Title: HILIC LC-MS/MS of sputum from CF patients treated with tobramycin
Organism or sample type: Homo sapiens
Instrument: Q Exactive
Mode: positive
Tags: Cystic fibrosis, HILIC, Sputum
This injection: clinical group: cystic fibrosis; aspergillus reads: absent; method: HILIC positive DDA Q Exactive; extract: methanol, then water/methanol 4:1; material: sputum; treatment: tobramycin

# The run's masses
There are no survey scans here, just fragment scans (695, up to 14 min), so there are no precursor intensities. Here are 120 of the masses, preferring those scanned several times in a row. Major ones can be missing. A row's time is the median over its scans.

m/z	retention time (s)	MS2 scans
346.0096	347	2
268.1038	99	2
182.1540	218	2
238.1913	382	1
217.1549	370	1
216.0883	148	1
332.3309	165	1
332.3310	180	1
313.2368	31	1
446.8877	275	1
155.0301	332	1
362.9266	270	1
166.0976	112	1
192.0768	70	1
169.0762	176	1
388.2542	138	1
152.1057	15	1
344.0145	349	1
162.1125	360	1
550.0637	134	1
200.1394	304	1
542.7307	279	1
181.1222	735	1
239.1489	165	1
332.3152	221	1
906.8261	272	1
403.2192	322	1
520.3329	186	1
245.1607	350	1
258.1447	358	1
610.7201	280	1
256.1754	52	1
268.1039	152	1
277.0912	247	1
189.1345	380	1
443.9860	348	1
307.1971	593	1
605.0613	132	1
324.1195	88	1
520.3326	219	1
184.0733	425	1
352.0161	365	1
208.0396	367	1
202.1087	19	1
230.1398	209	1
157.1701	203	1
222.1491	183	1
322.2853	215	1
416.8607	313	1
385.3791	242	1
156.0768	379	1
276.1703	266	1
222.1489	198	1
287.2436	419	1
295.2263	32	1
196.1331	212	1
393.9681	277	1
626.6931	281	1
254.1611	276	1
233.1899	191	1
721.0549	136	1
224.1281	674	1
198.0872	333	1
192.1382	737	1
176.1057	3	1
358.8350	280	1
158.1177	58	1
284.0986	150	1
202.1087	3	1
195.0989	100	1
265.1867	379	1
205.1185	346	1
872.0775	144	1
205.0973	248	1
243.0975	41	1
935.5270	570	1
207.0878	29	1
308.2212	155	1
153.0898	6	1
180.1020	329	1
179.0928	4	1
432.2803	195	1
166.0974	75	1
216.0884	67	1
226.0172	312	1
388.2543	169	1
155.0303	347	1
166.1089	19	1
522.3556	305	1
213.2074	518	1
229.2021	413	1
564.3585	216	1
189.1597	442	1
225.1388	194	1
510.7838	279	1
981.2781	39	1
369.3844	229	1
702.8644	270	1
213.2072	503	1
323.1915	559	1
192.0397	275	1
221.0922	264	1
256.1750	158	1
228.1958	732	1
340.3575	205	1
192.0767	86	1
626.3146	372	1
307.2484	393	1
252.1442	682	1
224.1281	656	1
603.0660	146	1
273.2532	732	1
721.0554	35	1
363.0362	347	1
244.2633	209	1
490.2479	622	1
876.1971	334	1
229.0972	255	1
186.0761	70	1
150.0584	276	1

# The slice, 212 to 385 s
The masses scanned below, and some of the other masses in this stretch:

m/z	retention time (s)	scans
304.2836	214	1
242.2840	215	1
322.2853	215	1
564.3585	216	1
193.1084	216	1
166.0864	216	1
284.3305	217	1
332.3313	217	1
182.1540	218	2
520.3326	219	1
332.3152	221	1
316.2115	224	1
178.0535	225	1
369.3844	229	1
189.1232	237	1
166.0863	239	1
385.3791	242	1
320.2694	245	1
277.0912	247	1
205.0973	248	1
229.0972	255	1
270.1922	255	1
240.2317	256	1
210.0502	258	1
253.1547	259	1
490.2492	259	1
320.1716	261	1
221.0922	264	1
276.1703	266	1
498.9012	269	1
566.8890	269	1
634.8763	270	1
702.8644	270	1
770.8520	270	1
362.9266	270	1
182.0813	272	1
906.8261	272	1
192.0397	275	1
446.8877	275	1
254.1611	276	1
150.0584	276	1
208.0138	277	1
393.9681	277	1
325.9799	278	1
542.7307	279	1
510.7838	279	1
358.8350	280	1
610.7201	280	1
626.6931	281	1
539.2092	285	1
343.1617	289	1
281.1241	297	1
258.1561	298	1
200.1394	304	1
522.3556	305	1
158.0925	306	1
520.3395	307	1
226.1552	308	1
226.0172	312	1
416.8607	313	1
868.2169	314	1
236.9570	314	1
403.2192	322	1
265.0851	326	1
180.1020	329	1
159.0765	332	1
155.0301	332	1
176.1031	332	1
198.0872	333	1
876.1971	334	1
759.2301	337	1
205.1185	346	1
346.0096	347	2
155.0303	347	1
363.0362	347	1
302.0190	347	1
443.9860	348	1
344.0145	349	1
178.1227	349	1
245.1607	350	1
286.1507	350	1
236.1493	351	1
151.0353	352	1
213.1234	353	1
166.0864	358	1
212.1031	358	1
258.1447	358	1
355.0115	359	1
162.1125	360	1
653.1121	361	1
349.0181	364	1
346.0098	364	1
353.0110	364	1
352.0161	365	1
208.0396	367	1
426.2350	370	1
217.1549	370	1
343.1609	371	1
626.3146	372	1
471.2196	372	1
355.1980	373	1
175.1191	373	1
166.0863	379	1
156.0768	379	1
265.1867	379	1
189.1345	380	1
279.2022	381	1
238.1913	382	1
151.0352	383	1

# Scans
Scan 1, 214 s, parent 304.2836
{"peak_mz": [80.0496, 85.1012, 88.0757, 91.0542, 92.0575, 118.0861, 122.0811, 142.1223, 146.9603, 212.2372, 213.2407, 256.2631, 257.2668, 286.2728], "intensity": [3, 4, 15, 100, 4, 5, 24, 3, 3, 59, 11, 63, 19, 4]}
Best ion formula, uncertain: C17H38NO3+. This scan alone may not settle the call.
Peak formulas, by exact mass: 88.0757 C4H10NO+ | 91.0542 C7H7+ | 118.0861 C5H12NO2+ | 122.0811 C4H12NO3+ | 212.2372 C14H30N+ | 256.2631 C16H34NO+

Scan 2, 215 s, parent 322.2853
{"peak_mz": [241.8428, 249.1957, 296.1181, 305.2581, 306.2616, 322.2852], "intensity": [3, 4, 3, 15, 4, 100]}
Likely formula C19H35N3O ([M+H]+, ion C19H36N3O+).
Peak formulas, by exact mass: 249.1957 C15H25N2O+ | 305.2581 C19H33N2O+ | 322.2852 precursor

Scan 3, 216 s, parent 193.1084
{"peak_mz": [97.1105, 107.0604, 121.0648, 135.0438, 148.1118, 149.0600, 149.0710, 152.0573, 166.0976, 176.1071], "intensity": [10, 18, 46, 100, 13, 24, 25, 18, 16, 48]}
Neutral losses: HCN to 166.0976. Fragments with one fitting formula: 166.0976 C8H12N3O+, 148.1118 C10H14N+, 121.0648 C8H9O+, 107.0604 C6H7N2+. Formula: undetermined. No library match.

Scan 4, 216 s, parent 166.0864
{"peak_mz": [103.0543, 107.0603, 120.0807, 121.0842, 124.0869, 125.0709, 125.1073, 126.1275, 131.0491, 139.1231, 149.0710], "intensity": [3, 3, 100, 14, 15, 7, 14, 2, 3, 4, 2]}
Tentatively Phenylalanine, NC(Cc1ccccc1)C(=O)O or a related isomer (C9H11NO2, [M+H]+). Class: Carboxylic acids and derivatives.
Ranked candidates for C9H11NO2 [M+H]+: Phenylalanine, NC(Cc1ccccc1)C(=O)O 0.44 | other 0.56
Peak formulas, by exact mass: 120.0807 C8H10N+

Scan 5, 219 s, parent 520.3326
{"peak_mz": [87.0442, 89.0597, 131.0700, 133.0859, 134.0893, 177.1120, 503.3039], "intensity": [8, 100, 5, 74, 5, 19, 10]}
[M+NH4]+ of undecaethylene glycol (C22H46O12); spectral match. O(CCOCCOCCOCCOCCO)CCOCCOCCOCCOCCOCCO. Class: Organic oxygen compounds > Organooxygen compounds.
Peak formulas, by exact mass: 87.0442 C4H7O2+ | 89.0597 C4H9O2+ from *CCOCCO | 131.0700 C6H11O3+ | 133.0859 C6H13O3+ from *CCOCCOCCO | 177.1120 C8H17O4+ from *CCOCCOCCOCCO

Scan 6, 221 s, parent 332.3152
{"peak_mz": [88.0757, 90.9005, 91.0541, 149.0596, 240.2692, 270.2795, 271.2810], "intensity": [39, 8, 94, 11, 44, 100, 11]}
Formula candidates: C19H42NO3+, score 0.61. Assuming C19H42NO3+: fragments: 270.2795 C17H36NO+, 240.2692 C16H34N+, 91.0541 C7H7+, 88.0757 C4H10NO+. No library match.

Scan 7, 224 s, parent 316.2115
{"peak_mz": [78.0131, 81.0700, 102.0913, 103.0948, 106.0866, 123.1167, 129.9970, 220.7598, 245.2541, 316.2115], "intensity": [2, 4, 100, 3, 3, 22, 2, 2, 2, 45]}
Likely formula C16H29NO5 ([M+H]+, ion C16H30NO5+). Class: Fatty Acyls.
Ranked candidates for C16H29NO5 [M+H]+: COC(=O)CCC(=O)OCCN1C(C)(C)CC(O)CC1(C)C 0.11 | CC1(C)CC(OC(=O)CCCC(=O)O)CC(C)(C)N1CCO (in silico) 0.03 | COC(=O)CCC(=O)OC1CC(C)(C)N(CCO)C(C)(C)C1 (in silico) 0.03 | other 0.83
Peak formulas, by exact mass: 102.0913 C5H12NO+ | 123.1167 C9H15+ | 316.2115 precursor

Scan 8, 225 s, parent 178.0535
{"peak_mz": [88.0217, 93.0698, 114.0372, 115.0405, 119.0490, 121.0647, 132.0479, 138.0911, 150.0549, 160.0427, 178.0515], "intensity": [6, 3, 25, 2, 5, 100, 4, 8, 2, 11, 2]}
Composition C6H12NO3S+; not identified further. Another ion of the same compound would help confirm this. Some main peaks are unassigned, so the spectrum may be mixed.

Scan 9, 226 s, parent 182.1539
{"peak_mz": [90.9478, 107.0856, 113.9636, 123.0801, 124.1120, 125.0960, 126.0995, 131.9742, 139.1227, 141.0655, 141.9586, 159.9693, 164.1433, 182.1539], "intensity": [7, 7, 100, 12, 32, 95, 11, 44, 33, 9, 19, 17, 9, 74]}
Likely formula C11H19NO ([M+H]+, ion C11H20NO+).

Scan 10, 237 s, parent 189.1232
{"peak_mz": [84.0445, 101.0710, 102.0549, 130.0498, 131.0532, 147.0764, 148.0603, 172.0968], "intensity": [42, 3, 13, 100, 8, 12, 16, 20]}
Likely formula C8H16N2O3 ([M+H]+, ion C8H17N2O3+). Class: Carboxylic acids and derivatives.
Ranked candidates for C8H16N2O3 [M+H]+: propan-2-yl (2S)-2,5-diamino-5-oxopentanoate, CC(C)OC(=O)C(N)CCC(N)=O 0.17 | other 0.83
Peak formulas, by exact mass: 84.0445 C4H6NO+ | 102.0549 C4H8NO2+ | 130.0498 C5H8NO3+ | 147.0764 C5H11N2O3+ | 172.0968 C8H14NO3+

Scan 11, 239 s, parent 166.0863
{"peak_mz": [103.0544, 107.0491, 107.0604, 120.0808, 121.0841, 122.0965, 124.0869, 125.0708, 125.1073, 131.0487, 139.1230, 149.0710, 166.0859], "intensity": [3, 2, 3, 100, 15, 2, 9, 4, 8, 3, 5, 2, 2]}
Tentatively Phenylalanine, NC(Cc1ccccc1)C(=O)O or a related isomer (C9H11NO2, [M+H]+). Class: Carboxylic acids and derivatives.
Ranked candidates for C9H11NO2 [M+H]+: Phenylalanine, NC(Cc1ccccc1)C(=O)O 0.44 | other 0.56
Peak formulas, by exact mass: 120.0808 C8H10N+ | 166.0859 precursor

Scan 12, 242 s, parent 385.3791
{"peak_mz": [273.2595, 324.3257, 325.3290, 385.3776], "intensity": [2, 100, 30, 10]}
Likely formula C23H48N2O2 ([M+H]+, ion C23H49N2O2+).
Ranked candidates for C23H48N2O2 [M+H]+: N,N-dimethyl-3-(octadecanoylamino)propan-1-amine oxide, CCCCCCCCCCCCCCCCCC(=O)NCCC[N+](C)(C)[O-] 0.24 | N-[2-(2-hydroxyethylamino)ethyl]nonadecanamide, CCCCCCCCCCCCCCCCCCC(=O)NCCNCCO 0.06 | CC(C)CCCCCCCCCCCCCCC(=O)NCCC[N+](C)(C)[O-] 0.05 | other 0.65
Peak formulas, by exact mass: 324.3257 C21H42NO+ | 385.3776 precursor

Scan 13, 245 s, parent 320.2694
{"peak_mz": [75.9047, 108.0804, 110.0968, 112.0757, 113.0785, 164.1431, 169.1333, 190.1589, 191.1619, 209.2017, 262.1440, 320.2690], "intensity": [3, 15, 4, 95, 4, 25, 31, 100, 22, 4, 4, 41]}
Formula candidates: C19H34N3O+, score 0.86. Top candidate: [M+H]+ of C19H33N3O. Assuming C19H34N3O+: fragment formulas: 209.2017 C13H25N2+, 190.1589 C13H20N+, 169.1333 C9H17N2O+, 164.1431 C11H18N+, 112.0757 C6H10NO+, 108.0804 C7H10N+. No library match.

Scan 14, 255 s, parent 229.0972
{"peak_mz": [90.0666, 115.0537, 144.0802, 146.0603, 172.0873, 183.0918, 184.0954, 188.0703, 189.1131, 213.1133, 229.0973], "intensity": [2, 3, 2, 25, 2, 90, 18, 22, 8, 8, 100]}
Best ion formula, uncertain: C13H13N2O2+.
Ranked candidates for C13H12N2O2 [M+H]+: CC1=NC(C(=O)O)Cc2c1[nH]c1ccccc21 0.32 | other 0.68
Peak formulas, by exact mass: 146.0603 C9H8NO+ | 183.0918 C12H11N2+ | 188.0703 C11H10NO2+ | 229.0973 precursor

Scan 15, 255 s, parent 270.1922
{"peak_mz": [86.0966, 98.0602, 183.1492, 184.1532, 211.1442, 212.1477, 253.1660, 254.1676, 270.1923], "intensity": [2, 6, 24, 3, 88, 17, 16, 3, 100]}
Tentatively cyclo(L-Leu-Arg), CC(C)CC1NC(=O)C(CCCNC(=N)N)NC1=O or a related isomer (C12H23N5O2, [M+H]+). Class: Carboxylic acids and derivatives.
Ranked candidates for C12H23N5O2 [M+H]+: cyclo(L-Leu-Arg), CC(C)CC1NC(=O)C(CCCNC(=N)N)NC1=O 0.36 | CCC(C)C1NC(=O)C(CCCNC(=N)N)NC1=O (in silico) 0.08 | other 0.56
Peak formulas, by exact mass: 98.0602 C5H8NO+ | 183.1492 C10H19N2O+ | 211.1442 C11H19N2O2+ | 253.1660 C12H21N4O2+ | 270.1923 precursor

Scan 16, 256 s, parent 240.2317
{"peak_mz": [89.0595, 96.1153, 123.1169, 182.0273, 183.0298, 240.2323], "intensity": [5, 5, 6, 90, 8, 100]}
Composition C15H30NO+; not identified further. This scan alone may not settle the call.

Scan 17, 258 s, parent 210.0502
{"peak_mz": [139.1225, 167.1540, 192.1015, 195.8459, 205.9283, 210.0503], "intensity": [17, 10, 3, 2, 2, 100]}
Formula: undetermined. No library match.

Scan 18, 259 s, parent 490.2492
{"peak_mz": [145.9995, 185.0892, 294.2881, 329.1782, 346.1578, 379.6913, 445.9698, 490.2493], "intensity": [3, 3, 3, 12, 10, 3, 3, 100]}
[M+Na]+ of C18H37N5O9, probably Tobramycin, NCC1OC(OC2C(N)CC(N)C(OC3OC(CO)C(O)C(N)C3O)C2O)C(N)CC1O. Class: Organooxygen compounds.
Ranked candidates for C18H37N5O9 [M+Na]+: Tobramycin, NCC1OC(OC2C(N)CC(N)C(OC3OC(CO)C(O)C(N)C3O)C2O)C(N)CC1O 0.84 | other 0.16
Peak formulas, by exact mass: 185.0892 C6H14N2NaO3+ | 490.2493 precursor

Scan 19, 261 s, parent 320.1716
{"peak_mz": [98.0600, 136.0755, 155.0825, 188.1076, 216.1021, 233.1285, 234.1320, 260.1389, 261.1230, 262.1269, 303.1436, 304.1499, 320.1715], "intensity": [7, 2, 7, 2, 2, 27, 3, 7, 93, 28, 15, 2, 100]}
Tentatively N=C(N)NCCCC1NC(=O)C(Cc2ccc(O)cc2)NC1=O or a related isomer (C15H21N5O3, [M+H]+). Class: Carboxylic acids and derivatives.
Peak formulas, by exact mass: 98.0600 C5H8NO+ | 155.0825 C7H11N2O2+ | 233.1285 C13H17N2O2+ | 260.1389 C14H18N3O2+ | 261.1230 C14H17N2O3+ | 320.1715 precursor

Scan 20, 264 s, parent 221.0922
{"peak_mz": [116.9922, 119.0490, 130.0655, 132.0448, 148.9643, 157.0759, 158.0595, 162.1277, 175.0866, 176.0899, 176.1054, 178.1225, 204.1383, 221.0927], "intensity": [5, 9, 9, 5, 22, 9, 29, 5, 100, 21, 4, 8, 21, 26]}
Tentatively Oxindolylalanine, NC(CC1C(=O)Nc2ccccc21)C(=O)O (C11H12N2O3, [M+H]+).
Ranked candidates for C11H12N2O3 [M+H]+: Oxindolylalanine, NC(CC1C(=O)Nc2ccccc21)C(=O)O 0.59 | O=C(O)C1CC2c3ccccc3NOC2N1 0.04 | 2-(3-amino-2-oxo-3,4-dihydro-1H-quinolin-4-yl)acetic acid, NC1C(=O)Nc2ccccc2C1CC(=O)O 0.04 | O=C(O)C1CC2(O)c3ccccc3NC2N1 0.03 | other 0.30
Peak formulas, by exact mass: 119.0490 C8H7O+ | 130.0655 C9H8N+ | 132.0448 C8H6NO+ | 157.0759 C10H9N2+ | 158.0595 C10H8NO+ | 175.0866 C10H11N2O+ | 221.0927 precursor

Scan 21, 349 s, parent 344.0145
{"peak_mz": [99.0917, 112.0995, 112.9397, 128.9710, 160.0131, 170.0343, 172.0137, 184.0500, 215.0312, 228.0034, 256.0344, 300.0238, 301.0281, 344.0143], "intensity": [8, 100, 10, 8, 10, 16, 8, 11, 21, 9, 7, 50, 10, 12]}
Neutral losses: CO2 to 300.0238. Fragments with one fitting formula: 99.0917 C5H11N2+. Formula: undetermined. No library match.

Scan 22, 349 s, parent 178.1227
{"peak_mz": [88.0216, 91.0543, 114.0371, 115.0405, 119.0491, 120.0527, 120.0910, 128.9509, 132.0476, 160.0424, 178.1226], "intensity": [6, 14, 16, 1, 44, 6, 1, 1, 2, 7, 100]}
Composition C11H16NO+; not identified further. This scan alone may not settle the call.
Peak formulas, by exact mass: 91.0543 C7H7+ | 119.0491 C8H7O+ | 178.1226 precursor

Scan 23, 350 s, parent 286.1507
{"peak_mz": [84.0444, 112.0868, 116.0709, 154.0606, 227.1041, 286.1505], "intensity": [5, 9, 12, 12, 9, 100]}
Likely formula C11H19N5O4 ([M+H]+, ion C11H20N5O4+). Class: Carboxylic acids and derivatives.
Ranked candidates for C11H19N5O4 [M+H]+: cyclo(L-arginyl-glutamyl), N=C(N)NCCCC1NC(=O)C(CCC(=O)O)NC1=O 0.11 | NC(N)=NCCCC(NC(=O)C1CCC(=O)N1)C(=O)O 0.09 | CC1OC(=O)C(CCCNC(=N)N)NC(=O)CNC1=O (in silico) 0.07 | other 0.73
Peak formulas, by exact mass: 84.0444 C4H6NO+ | 112.0868 C5H10N3+ | 116.0709 C5H10NO2+ | 154.0606 C6H8N3O2+ | 286.1505 precursor

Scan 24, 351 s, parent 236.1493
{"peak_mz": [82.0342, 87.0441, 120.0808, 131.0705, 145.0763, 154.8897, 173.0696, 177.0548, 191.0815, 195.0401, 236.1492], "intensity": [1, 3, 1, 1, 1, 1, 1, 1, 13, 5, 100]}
Fragments with one fitting formula: 145.0763 C9H9N2+, 131.0705 C6H11O3+, 87.0441 C4H7O2+. Formula: undetermined. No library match.

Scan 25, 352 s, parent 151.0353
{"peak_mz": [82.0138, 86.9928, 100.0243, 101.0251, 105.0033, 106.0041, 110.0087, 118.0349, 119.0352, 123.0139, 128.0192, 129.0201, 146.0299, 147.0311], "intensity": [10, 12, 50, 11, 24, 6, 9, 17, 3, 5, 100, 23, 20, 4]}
Probably not a sample metabolite as such: magnesium adduct ion, MgC5H7N2O2+.

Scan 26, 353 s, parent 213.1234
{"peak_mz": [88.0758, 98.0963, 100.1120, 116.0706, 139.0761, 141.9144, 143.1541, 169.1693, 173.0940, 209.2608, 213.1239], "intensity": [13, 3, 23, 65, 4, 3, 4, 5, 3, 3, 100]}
Likely formula C10H16N2O3 ([M+H]+, ion C10H17N2O3+). Class: Carboxylic acids and derivatives.
Ranked candidates for C10H16N2O3 [M+H]+: Pro-Pro, O=C(O)C1CCCN1C(=O)C1CCCN1 0.45 | other 0.55
Peak formulas, by exact mass: 88.0758 C4H10NO+ | 98.0963 C6H12N+ | 100.1120 C6H14N+ | 116.0706 C5H10NO2+ | 139.0761 C8H11O2+ | 213.1239 precursor

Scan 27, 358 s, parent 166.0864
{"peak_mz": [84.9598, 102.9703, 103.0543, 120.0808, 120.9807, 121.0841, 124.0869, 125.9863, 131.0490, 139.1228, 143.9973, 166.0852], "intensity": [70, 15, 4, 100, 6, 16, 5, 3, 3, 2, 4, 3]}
[M+H]+ of C9H11NO2, probably Phenylalanine, NC(Cc1ccccc1)C(=O)O. Some main peaks are unassigned, so the spectrum may be mixed.

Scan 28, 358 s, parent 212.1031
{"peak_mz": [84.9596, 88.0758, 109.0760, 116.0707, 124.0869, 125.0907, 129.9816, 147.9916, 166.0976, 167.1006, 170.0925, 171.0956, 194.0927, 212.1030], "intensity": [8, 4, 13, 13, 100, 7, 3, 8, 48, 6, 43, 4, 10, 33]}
Tentatively N-Acetyl-3-methylhistidine, CC(=O)NC(Cc1cncn1C)C(=O)O (C9H13N3O3, [M+H]+). Class: Carboxylic acids and derivatives.
Ranked candidates for C9H13N3O3 [M+H]+: N-Acetyl-3-methylhistidine, CC(=O)NC(Cc1cncn1C)C(=O)O 0.56 | N-Acetyl-1-methyl-histidine, CC(=O)NC(Cc1cn(C)cn1)C(=O)O 0.13 | other 0.31
Peak formulas, by exact mass: 88.0758 C4H10NO+ | 109.0760 C6H9N2+ | 116.0707 C5H10NO2+ | 124.0869 C6H10N3+ | 166.0976 C8H12N3O+ | 170.0925 C7H12N3O2+ | 194.0927 C9H12N3O2+ | 212.1030 precursor

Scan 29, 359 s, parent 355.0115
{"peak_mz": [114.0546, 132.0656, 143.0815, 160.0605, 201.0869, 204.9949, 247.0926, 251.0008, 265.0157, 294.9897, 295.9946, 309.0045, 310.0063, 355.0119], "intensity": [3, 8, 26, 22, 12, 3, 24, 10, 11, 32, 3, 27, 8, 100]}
Neutral losses: C2H4O2 to 294.9897. Fragments with one fitting formula: 143.0815 C6H11N2O2+, 132.0656 C5H10NO3+, 114.0546 C5H8NO2+. Formula: undetermined. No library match.

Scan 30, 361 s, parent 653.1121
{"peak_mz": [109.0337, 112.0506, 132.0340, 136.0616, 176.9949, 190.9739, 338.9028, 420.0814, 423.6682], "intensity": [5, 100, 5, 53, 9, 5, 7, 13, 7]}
Likely formula C19H26N8O14P2 ([M+H]+, ion C19H27N8O14P2+). Class: Pyrimidine nucleotides.
Ranked candidates for C19H26N8O14P2 [M+H]+: Nc1ccn(C2OC(COP(=O)(O)OC3C(CO)OC(n4cnc5c(N)ncnc54)C3OP(=O)(O)O)C(O)C2O)c(=O)n1 0.11 | Nc1ccn(C2OC(COP(=O)(O)OC3C(COP(=O)(O)O)OC(n4cnc5c(N)ncnc54)C3O)C(O)C2O)c(=O)n1 0.10 | Nc1ccn(C2OC(COP(=O)(O)OC3C(CO)OC(n4cnc5c(N)ncnc54)C3O)C(OP(=O)(O)O)C2O)c(=O)n1 0.07 | Nc1ccn(C2OC(COP(=O)(O)OC3C(O)C(COP(=O)(O)O)OC3n3cnc4c(N)ncnc43)C(O)C2O)c(=O)n1 0.03 | other 0.69
Peak formulas, by exact mass: 112.0506 C4H6N3O+ | 136.0616 C5H6N5+ | 176.9949 C5H6O5P+ | 190.9739 C5H4O6P+

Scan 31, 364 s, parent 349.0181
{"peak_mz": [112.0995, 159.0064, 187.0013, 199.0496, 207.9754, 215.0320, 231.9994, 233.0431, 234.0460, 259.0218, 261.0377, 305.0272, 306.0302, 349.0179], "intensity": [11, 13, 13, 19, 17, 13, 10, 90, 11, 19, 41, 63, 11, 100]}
Neutral losses: CO2 to 305.0272. Formula candidates: C9H10N4O9P+, score 0.11. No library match.

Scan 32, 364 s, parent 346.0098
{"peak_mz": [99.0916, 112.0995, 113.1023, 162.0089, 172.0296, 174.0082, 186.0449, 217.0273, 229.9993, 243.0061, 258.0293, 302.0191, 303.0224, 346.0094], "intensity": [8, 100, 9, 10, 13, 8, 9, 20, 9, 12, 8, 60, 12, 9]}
Neutral losses: CO2 to 302.0191. Fragments with one fitting formula: 99.0916 C5H11N2+. Formula: undetermined. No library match.

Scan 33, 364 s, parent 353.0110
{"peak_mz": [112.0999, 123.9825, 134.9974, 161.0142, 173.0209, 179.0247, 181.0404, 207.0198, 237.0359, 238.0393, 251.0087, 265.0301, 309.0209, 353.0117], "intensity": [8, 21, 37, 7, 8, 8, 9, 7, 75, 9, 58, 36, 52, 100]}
Neutral losses: CO2 to 309.0209. Formula: undetermined. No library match.

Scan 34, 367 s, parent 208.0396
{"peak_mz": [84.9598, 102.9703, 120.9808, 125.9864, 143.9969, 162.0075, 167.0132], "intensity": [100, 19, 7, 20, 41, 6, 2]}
Probably not a sample metabolite as such: calcium adduct ion, CaC7H10N3O2+.

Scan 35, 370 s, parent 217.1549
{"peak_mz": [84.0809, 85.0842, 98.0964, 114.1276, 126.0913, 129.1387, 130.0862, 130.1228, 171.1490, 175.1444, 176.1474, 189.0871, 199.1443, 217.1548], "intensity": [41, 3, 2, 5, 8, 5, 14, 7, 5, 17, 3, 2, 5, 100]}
Tentatively N2-acetyl,N6,N6-dimethyllysine, CC(=O)NC(CCCCN(C)C)C(=O)O (C10H20N2O3, [M+H]+). Class: Carboxylic acids and derivatives.
Ranked candidates for C10H20N2O3 [M+H]+: N2-acetyl,N6,N6-dimethyllysine, CC(=O)NC(CCCCN(C)C)C(=O)O 0.67 | other 0.33
Peak formulas, by exact mass: 84.0809 C5H10N+ | 98.0964 C6H12N+ | 114.1276 C7H16N+ | 126.0913 C7H12NO+ | 129.1387 C7H17N2+ | 130.0862 C6H12NO2+ | 130.1228 C7H16NO+ | 171.1490 C9H19N2O+ | 175.1444 C8H19N2O2+ | 199.1443 C10H19N2O2+ | 217.1548 precursor

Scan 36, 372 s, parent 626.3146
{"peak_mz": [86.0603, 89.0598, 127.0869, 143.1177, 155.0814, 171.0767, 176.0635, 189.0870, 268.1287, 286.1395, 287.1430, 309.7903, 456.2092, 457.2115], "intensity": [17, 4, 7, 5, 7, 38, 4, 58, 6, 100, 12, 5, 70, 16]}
Best ion formula, uncertain: C27H44N7O10+.
Peak formulas, by exact mass: 86.0603 C4H8NO+ | 89.0598 C4H9O2+ | 127.0869 C6H11N2O+ | 143.1177 C7H15N2O+ | 155.0814 C7H11N2O2+ | 171.0767 C7H11N2O3+ | 189.0870 C7H13N2O4+ | 268.1287 C12H18N3O4+ | 286.1395 C12H20N3O5+ | 456.2092 C19H30N5O8+

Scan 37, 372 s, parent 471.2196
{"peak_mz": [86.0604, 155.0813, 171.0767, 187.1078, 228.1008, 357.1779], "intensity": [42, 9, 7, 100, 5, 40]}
Fragments with one fitting formula: 171.0767 C7H11N2O3+, 155.0813 C7H11N2O2+, 86.0604 C4H8NO+. Formula candidates: C19H31N6O8+, score 0.13. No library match.

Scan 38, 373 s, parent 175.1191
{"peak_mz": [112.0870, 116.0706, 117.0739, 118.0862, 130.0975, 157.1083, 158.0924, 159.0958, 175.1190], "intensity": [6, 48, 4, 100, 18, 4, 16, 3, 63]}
[M+H]+ of C6H14N4O2, probably Arginine, NC(N)=NCCCC(N)C(=O)O. Class: Carboxylic acids and derivatives.
Ranked candidates for C6H14N4O2 [M+H]+: Arginine, NC(N)=NCCCC(N)C(=O)O 0.74 | other 0.26
Peak formulas, by exact mass: 112.0870 C5H10N3+ | 116.0706 C5H10NO2+ from *CCCC(N)C(=O)O | 118.0862 C5H12NO2+ from *CCCC(N)C(=O)O | 130.0975 C5H12N3O+ | 158.0924 C6H12N3O2+ | 175.1190 precursor

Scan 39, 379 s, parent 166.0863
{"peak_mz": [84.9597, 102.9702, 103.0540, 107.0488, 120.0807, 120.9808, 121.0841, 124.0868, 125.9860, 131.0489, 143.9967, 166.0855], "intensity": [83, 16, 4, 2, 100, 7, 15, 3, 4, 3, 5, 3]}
Composition C9H12NO2+; not identified further. This scan alone may not settle the call. Some main peaks are unassigned, so the spectrum may be mixed.

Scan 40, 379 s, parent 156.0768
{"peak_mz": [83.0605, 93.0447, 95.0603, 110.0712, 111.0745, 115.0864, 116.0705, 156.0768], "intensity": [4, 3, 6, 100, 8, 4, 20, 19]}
Tentatively histidine, NC(Cc1c[nH]cn1)C(=O)O (C6H9N3O2, [M+H]+). Class: Carboxylic acids and derivatives.
Ranked candidates for C6H9N3O2 [M+H]+: histidine, NC(Cc1c[nH]cn1)C(=O)O 0.66 | other 0.34
Peak formulas, by exact mass: 83.0605 C4H7N2+ | 95.0603 C5H7N2+ | 110.0712 C5H8N3+ | 116.0705 C5H10NO2+ | 156.0768 precursor

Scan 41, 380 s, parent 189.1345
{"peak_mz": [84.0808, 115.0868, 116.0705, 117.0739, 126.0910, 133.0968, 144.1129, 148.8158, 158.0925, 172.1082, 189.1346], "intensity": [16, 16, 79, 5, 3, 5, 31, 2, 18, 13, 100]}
Tentatively Targinine, CNC(=N)NCCCC(N)C(=O)O (C7H16N4O2, [M+H]+). Class: Carboxylic acids and derivatives.
Ranked candidates for C7H16N4O2 [M+H]+: Targinine, CNC(=N)NCCCC(N)C(=O)O 0.62 | other 0.38
Peak formulas, by exact mass: 84.0808 C5H10N+ | 115.0868 C5H11N2O+ | 116.0705 C5H10NO2+ | 133.0968 C5H13N2O2+ | 144.1129 C6H14N3O+ | 158.0925 C6H12N3O2+ | 172.1082 C7H14N3O2+ | 189.1346 precursor

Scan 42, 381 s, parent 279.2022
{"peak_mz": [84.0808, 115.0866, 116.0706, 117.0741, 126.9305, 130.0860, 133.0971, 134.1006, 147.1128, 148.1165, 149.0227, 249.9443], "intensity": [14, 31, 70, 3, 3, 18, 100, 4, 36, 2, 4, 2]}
Fragments with one fitting formula: 147.1128 C6H15N2O2+, 133.0971 C5H13N2O2+, 130.0860 C6H12NO2+, 116.0706 C5H10NO2+, 115.0866 C5H11N2O+, 84.0808 C5H10N+. Formula candidates: C11H27N4O4+, score 0.48. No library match.

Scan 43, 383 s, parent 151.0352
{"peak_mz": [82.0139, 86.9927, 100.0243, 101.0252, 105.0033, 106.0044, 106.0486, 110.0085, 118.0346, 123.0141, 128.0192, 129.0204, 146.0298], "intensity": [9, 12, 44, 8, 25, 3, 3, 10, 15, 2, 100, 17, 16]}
Probably not a sample metabolite as such: magnesium adduct ion, MgC5H7N2O2+.

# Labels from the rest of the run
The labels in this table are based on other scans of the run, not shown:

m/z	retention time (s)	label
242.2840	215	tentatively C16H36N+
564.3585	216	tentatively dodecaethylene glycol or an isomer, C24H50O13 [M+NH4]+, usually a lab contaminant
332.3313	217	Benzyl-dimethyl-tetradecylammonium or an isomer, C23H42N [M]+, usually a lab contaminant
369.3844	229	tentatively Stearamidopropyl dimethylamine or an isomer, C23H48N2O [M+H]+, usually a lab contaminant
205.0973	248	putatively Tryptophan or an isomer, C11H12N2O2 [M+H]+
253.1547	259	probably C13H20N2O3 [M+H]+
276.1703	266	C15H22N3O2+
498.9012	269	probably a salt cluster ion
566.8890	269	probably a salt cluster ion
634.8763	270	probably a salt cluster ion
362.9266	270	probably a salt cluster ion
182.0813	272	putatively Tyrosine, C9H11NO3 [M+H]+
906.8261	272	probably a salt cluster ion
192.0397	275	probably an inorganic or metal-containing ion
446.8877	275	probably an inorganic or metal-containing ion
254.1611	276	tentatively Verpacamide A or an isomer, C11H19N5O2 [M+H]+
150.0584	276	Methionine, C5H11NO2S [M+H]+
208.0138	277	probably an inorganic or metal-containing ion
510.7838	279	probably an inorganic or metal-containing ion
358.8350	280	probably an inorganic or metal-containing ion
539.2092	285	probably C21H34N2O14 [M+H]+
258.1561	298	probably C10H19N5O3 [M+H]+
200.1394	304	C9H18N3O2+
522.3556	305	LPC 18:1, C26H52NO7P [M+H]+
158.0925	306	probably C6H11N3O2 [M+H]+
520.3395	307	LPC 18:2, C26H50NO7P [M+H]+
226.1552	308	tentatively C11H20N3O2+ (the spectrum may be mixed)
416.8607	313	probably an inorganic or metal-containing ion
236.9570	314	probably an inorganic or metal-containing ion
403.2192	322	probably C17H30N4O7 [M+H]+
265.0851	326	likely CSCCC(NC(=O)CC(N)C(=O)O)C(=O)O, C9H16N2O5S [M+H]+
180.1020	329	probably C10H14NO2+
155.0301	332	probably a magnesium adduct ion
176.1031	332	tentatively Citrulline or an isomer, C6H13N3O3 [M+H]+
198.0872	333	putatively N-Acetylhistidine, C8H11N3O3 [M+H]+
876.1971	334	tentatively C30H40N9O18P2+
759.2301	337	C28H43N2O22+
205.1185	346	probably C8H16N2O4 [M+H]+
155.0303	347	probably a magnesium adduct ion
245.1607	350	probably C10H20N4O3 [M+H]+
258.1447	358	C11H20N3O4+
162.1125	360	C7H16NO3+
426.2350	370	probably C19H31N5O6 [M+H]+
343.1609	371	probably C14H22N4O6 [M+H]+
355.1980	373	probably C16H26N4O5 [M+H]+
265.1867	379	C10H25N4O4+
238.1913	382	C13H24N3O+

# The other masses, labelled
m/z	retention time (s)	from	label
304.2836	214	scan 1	tentatively C17H38NO3+
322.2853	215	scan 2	probably C19H35N3O [M+H]+
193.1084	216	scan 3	unknown
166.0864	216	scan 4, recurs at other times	tentatively Phenylalanine or an isomer, C9H11NO2 [M+H]+ (perhaps background, or a peak's tail)
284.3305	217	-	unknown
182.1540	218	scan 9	probably C11H19NO [M+H]+
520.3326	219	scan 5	putatively undecaethylene glycol, C22H46O12 [M+NH4]+, usually a lab contaminant
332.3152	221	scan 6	unknown
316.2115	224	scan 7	probably C16H29NO5 [M+H]+
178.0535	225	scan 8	probably C6H12NO3S+ (the spectrum may be mixed)
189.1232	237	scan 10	probably C8H16N2O3 [M+H]+
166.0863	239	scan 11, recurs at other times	tentatively Phenylalanine or an isomer, C9H11NO2 [M+H]+ (perhaps background, or a peak's tail)
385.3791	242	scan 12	probably C23H48N2O2 [M+H]+
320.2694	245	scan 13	unknown
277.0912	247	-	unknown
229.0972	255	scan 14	tentatively C13H13N2O2+
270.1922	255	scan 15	tentatively cyclo(L-Leu-Arg) or an isomer, C12H23N5O2 [M+H]+
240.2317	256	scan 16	probably C15H30NO+
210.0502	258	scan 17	unknown
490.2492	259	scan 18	likely Tobramycin, C18H37N5O9 [M+Na]+
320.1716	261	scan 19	tentatively N=C(N)NCCCC1NC(=O)C(Cc2ccc(O)cc2)NC1=O or an isomer, C15H21N5O3 [M+H]+
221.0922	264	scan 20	tentatively Oxindolylalanine, C11H12N2O3 [M+H]+
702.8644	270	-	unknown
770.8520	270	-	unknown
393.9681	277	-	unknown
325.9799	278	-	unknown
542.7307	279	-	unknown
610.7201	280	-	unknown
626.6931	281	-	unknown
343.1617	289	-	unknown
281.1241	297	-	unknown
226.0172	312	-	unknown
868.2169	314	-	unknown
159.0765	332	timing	probably [M+H-NH3]+ of the molecule that gives 176.1031 (tentatively Citrulline or an isomer)
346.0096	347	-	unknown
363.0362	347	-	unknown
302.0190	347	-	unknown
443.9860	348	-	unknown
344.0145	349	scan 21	unknown
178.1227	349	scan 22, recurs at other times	probably C11H16NO+ (perhaps background, or a peak's tail)
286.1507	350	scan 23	probably C11H19N5O4 [M+H]+
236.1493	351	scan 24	unknown
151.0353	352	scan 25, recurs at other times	probably a magnesium adduct ion (perhaps background, or a peak's tail)
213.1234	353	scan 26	probably C10H16N2O3 [M+H]+
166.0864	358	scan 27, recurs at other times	likely Phenylalanine, C9H11NO2 [M+H]+ (the spectrum may be mixed) (perhaps background, or a peak's tail)
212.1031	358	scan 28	tentatively N-Acetyl-3-methylhistidine, C9H13N3O3 [M+H]+
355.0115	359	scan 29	unknown
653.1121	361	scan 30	probably C19H26N8O14P2 [M+H]+
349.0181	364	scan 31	unknown
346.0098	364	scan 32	unknown
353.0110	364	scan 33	unknown
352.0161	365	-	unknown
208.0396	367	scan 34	probably a calcium adduct ion
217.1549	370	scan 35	tentatively N2-acetyl,N6,N6-dimethyllysine, C10H20N2O3 [M+H]+
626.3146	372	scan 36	tentatively C27H44N7O10+
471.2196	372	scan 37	unknown
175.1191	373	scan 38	likely Arginine, C6H14N4O2 [M+H]+
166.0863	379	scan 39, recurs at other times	probably C9H12NO2+ (the spectrum may be mixed) (perhaps background, or a peak's tail)
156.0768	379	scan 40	tentatively histidine, C6H9N3O2 [M+H]+
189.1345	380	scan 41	tentatively Targinine, C7H16N4O2 [M+H]+
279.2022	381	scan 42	unknown
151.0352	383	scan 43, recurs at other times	probably a magnesium adduct ion (perhaps background, or a peak's tail)

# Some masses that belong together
- At 332 s, 2 masses probably come from one molecule, tentatively Citrulline or an isomer (C6H13N3O3): 176.1031 [M+H]+ and 159.0765 [M+H-NH3]+.